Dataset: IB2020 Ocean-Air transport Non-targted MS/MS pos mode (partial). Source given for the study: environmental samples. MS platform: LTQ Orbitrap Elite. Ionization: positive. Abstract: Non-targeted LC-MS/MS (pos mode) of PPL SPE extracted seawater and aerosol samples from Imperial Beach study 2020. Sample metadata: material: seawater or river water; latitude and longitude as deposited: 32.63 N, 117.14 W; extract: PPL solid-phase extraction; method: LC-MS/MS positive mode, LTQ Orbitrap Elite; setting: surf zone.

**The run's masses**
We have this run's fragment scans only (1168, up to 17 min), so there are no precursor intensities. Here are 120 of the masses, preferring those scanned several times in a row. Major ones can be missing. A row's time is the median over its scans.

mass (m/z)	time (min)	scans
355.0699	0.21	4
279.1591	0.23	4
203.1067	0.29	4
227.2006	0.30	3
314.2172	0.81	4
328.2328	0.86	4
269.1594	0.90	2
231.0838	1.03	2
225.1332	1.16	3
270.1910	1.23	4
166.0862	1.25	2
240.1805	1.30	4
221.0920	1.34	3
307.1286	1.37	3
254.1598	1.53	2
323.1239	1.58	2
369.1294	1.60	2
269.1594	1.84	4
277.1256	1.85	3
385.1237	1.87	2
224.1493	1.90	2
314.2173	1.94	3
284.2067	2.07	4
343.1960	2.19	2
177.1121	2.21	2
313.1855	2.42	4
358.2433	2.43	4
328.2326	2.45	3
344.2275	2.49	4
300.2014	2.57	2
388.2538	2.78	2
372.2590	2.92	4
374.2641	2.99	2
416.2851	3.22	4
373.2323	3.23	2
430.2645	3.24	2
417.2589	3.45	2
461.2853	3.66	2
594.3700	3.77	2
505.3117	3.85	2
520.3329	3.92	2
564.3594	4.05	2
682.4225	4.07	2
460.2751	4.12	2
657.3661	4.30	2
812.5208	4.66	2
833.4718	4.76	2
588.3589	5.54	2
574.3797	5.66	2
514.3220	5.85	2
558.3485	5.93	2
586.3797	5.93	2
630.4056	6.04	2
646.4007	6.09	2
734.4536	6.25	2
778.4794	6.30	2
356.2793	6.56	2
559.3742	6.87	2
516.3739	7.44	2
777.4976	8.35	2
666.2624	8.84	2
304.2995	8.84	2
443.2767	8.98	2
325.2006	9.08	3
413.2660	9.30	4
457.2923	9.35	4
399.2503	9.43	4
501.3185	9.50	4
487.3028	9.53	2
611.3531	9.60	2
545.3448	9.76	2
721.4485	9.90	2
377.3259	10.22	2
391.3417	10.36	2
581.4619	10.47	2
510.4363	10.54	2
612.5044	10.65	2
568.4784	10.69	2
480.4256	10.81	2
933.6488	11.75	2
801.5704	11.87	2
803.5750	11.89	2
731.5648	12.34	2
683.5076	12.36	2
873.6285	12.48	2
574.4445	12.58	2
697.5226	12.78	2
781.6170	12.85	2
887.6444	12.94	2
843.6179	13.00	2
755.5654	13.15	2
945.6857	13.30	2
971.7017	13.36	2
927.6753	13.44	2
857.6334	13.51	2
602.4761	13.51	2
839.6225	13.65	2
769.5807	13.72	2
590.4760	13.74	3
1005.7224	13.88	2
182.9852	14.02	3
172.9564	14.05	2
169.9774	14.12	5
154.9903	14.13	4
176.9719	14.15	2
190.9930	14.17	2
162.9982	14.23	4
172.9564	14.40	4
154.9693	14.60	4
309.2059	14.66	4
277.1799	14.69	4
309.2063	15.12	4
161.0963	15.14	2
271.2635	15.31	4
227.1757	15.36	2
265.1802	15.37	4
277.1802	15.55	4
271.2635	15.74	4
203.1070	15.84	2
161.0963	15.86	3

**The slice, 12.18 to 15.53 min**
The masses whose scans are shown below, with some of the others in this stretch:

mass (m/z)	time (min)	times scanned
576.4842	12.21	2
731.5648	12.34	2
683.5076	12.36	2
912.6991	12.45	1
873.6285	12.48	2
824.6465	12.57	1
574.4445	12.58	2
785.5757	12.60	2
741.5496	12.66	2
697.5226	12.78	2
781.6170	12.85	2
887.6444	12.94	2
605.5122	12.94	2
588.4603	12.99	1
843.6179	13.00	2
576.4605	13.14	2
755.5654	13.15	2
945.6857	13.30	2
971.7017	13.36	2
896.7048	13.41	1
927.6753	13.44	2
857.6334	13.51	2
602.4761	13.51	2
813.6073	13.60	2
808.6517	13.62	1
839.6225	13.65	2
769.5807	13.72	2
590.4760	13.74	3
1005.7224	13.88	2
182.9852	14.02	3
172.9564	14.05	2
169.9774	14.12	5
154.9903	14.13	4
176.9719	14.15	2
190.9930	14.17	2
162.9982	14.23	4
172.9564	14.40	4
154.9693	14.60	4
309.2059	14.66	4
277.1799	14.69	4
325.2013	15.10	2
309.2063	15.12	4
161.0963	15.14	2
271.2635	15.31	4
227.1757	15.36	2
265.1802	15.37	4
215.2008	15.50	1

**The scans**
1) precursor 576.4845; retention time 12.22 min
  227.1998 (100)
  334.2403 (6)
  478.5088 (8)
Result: Ranked ion formulas (unconfirmed): C32H66NO7+, score 0.14.

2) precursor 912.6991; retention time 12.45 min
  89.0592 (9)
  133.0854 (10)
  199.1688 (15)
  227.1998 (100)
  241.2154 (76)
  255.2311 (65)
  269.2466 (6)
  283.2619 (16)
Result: Small ions: 89.0592 C4H9O2+.

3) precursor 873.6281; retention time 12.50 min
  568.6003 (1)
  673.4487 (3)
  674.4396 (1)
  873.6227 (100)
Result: C46H90NaO13+; most likely C46H90O13 as [M+Na]+. No structure assigned. Confidence 0.86. Class: Glycerolipids. Another ion of the same compound would help confirm this.
Annotated peaks:
673.4487: C34H66NaO11+
873.6227: C46H90NaO13+ (precursor)

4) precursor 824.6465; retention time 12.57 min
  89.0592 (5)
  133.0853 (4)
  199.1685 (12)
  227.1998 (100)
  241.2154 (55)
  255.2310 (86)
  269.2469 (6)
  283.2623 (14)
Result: Tentative composition C44H90NO12+. Confidence 0.66.
Possible structures for C44H86O12 [M+NH4]+ (probability):
CCCCCCCCCCCCCC(=O)OCCOCCOCCOCCOCCOCCOCCOCCOCCOC(=O)CCCCCCCCCCC (in silico): 22%
other: 78%
Annotated peaks:
199.1685: C12H23O2+
227.1998: C14H27O2+
241.2154: C15H29O2+
255.2310: C16H31O2+
269.2469: C17H33O2+
283.2623: C18H35O2+

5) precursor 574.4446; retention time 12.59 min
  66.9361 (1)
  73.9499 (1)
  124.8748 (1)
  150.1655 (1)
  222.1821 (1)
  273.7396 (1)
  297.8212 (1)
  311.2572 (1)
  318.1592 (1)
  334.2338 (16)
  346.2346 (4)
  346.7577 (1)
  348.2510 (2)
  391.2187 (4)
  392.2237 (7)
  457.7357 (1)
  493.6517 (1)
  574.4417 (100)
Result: C33H61NNaO5+; most likely C33H61NO5 as [M+Na]+. No structure assigned. Confidence 0.92. Class: Carboxylic acids and derivatives. This scan alone may not settle the call.
Possible structures for C33H61NO5 [M+Na]+ (probability):
CC(C)CCCCCCCC=CCCC(=O)OC(CCCCCCCCCCC(C)C)CC(=O)NCC(=O)O: 21%
2-[8-[(Z)-pentadec-9-enoyl]oxyhexadecanoylamino]acetic acid, CCCCCC=CCCCCCCCC(=O)OC(CCCCCCCC)CCCCCCC(=O)NCC(=O)O: 12%
other: 67%
Annotated peaks:
222.1821: C12H25NNaO+
311.2572: C19H35O3+
334.2338: C18H33NNaO3+
346.2346: C19H33NNaO3+
348.2510: C21H34NO3+
574.4417: C33H61NNaO5+ (precursor)

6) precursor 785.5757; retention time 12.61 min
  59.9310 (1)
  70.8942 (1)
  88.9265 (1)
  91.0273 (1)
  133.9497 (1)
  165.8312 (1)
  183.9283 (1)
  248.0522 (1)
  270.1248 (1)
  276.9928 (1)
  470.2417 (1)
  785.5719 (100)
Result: Tentative composition C42H82NaO11+. Another ion of the same compound would help confirm this.

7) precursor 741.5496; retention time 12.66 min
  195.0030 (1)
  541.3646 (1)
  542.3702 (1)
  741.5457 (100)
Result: Tentative composition C40H78NaO10+. Another ion of the same compound would help confirm this.

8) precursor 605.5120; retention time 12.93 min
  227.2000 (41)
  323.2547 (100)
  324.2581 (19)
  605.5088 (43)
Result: Tentative composition C36H70NaO5+. Confidence 0.52.
Annotated peaks:
227.2000: C14H27O2+
323.2547: C18H36NaO3+
605.5088: C36H70NaO5+ (precursor)

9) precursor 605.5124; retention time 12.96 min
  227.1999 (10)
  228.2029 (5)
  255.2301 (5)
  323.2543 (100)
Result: Tentative composition C36H70NaO5+. Confidence 0.81. Class: Fatty Acyls.
Annotated peaks:
227.1999: C14H27O2+
255.2301: C16H31O2+
323.2543: C18H36NaO3+

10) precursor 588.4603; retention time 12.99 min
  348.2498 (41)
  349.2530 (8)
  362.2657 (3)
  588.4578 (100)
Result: C34H63NNaO5+; most likely C34H63NO5 as [M+Na]+. No structure assigned. Confidence 0.98. Class: Carboxylic acids and derivatives.
Annotated peaks:
348.2498: C19H35NNaO3+
362.2657: C20H37NNaO3+
588.4578: C34H63NNaO5+ (precursor)

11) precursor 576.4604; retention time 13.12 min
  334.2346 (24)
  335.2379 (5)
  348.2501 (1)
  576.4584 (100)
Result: C33H63NNaO5+; most likely C33H63NO5 as [M+Na]+. No structure assigned. Confidence 1.00. Class: Carboxylic acids and derivatives.
Possible structures for C33H63NO5 [M+Na]+ (probability):
Topostin B-553, CCCCCCCCCCCCCC(CC(=O)NCC(=O)O)OC(=O)CCCCCCCCCCCC(C)C: 29%
NAGly 15:0/16:0, CCCCCCCCCCCCCCC(=O)OC(CCCCCCCC)CCCCCCC(=O)NCC(=O)O: 26%
CC(C)CCCCCCCCCCCC(=O)OC(CCCCCCCCCCC(C)C)CC(=O)NCC(=O)O: 8%
CC(C)CCCCCCCCCCCC(CC(=O)NCC(=O)O)OC(=O)CCCCCCCCCCC(C)C: 5%
other: 32%
Annotated peaks:
334.2346: C18H33NNaO3+
348.2501: C19H35NNaO3+
576.4584: C33H63NNaO5+ (precursor)

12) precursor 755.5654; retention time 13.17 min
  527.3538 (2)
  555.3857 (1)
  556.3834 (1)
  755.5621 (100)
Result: Tentative composition C40H81N2NaO7P+. Another ion of the same compound would help confirm this. Confidence 0.50.
Annotated peaks:
555.3857: C28H57N2NaO5P+
755.5621: C40H81N2NaO7P+ (precursor)

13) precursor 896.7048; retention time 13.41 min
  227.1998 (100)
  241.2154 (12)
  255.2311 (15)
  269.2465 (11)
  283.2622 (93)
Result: Tentatively CCCCCCCCCCCCCCCC(=O)OCCOCCOCCOCCOCCOCCOCCOCCOCCOCCOC(=O)CCCCCCCCCCC or a related isomer (C48H94O13, [M+NH4]+). Confidence 0.58. Class: Glycerolipids.
Annotated peaks:
227.1998: C14H27O2+
241.2154: C15H29O2+
255.2311: C16H31O2+
269.2465: C17H33O2+
283.2622: C18H35O2+

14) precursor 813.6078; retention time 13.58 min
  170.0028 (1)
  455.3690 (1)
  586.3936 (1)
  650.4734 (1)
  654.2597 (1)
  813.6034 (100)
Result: Ion formula C44H86NaO11+; adduct and structure open. Another ion of the same compound would help confirm this.

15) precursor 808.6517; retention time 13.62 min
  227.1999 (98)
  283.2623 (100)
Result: Likely CCCCCCCCCCCCCCCC(=O)OCCOCCOCCOCCOCCOCCOCCOCCOC(=O)CCCCCCCCCCC or a close isomer (C44H86O11, [M+NH4]+). Confidence 0.77. Class: Glycerolipids.
Annotated peaks:
227.1999: C14H27O2+
283.2623: C18H35O2+

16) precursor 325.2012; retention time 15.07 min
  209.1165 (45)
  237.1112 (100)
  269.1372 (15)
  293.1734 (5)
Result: C18H29O5+; most likely C18H28O5 as [M+H]+. No structure assigned. Confidence 0.81.
Annotated peaks:
209.1165: C12H17O3+
237.1112: C13H17O4+
269.1372: C14H21O5+
293.1734: C17H25O4+

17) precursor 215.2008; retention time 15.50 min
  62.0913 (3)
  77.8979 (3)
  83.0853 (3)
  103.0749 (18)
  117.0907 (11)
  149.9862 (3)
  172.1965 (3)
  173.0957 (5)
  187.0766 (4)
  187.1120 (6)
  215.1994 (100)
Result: Tentatively Methyl laurate, CCCCCCCCCCCC(=O)OC or a related isomer (C13H26O2, [M+H]+). Confidence 0.52.
Annotated peaks:
83.0853: C6H11+
103.0749: C5H11O2+
117.0907: C6H13O2+
215.1994: C13H27O2+ (precursor)

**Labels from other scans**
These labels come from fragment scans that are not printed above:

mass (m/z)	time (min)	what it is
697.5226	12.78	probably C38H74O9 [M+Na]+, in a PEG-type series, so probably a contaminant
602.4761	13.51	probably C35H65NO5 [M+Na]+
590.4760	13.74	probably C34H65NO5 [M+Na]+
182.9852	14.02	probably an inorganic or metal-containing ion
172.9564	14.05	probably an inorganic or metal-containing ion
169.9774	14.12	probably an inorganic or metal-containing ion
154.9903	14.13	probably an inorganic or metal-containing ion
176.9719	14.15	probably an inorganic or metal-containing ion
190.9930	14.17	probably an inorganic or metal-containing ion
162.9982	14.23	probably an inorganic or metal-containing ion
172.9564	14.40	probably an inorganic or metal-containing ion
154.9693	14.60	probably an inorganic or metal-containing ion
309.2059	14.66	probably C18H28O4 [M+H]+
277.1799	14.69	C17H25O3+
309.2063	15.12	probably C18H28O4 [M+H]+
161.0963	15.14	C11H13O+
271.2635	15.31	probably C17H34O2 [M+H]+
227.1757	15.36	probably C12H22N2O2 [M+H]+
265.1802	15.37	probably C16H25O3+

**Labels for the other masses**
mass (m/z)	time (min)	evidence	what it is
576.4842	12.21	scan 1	unassigned
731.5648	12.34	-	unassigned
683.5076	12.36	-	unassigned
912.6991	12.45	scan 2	unassigned
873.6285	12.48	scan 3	probably C46H90O13 [M+Na]+, in a PEG-type series, so probably a contaminant
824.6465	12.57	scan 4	tentatively C44H90NO12+
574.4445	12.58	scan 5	probably C33H61NO5 [M+Na]+
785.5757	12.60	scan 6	tentatively C42H82NaO11+, in a PEG-type series, so probably a contaminant
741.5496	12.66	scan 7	tentatively C40H78NaO10+, in a PEG-type series, so probably a contaminant
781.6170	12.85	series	probably an ethoxylated polymer, one of a series 44.026 Da apart in neutral mass
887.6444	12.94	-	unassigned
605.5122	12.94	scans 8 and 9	tentatively C36H70NaO5+
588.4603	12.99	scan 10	probably C34H63NO5 [M+Na]+
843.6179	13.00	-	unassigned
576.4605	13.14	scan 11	probably C33H63NO5 [M+Na]+
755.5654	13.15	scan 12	tentatively C40H81N2NaO7P+
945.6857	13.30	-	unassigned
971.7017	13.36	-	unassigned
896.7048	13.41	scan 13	tentatively CCCCCCCCCCCCCCCC(=O)OCCOCCOCCOCCOCCOCCOCCOCCOCCOCCOC(=O)CCCCCCCCCCC or an isomer, C48H94O13 [M+NH4]+, usually a lab contaminant
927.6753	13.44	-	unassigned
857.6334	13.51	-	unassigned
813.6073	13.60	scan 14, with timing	probably [M+Na]+ of the molecule that gives 808.6517 (C44H86O11), usually a lab contaminant
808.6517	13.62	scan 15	likely CCCCCCCCCCCCCCCC(=O)OCCOCCOCCOCCOCCOCCOCCOCCOC(=O)CCCCCCCCCCC or an isomer, C44H86O11 [M+NH4]+, usually a lab contaminant
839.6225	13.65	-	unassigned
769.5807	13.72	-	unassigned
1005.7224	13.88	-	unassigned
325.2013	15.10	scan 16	probably C18H28O5 [M+H]+
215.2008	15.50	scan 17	tentatively Methyl laurate or an isomer, C13H26O2 [M+H]+

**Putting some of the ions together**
- At 13.62 min, 2 masses probably come from one molecule, likely CCCCCCCCCCCCCCCC(=O)OCCOCCOCCOCCOCCOCCOCCOCCOC(=O)CCCCCCCCCCC or an isomer (C44H86O11), usually a lab contaminant: 808.6517 [M+NH4]+ and 813.6073 [M+Na]+.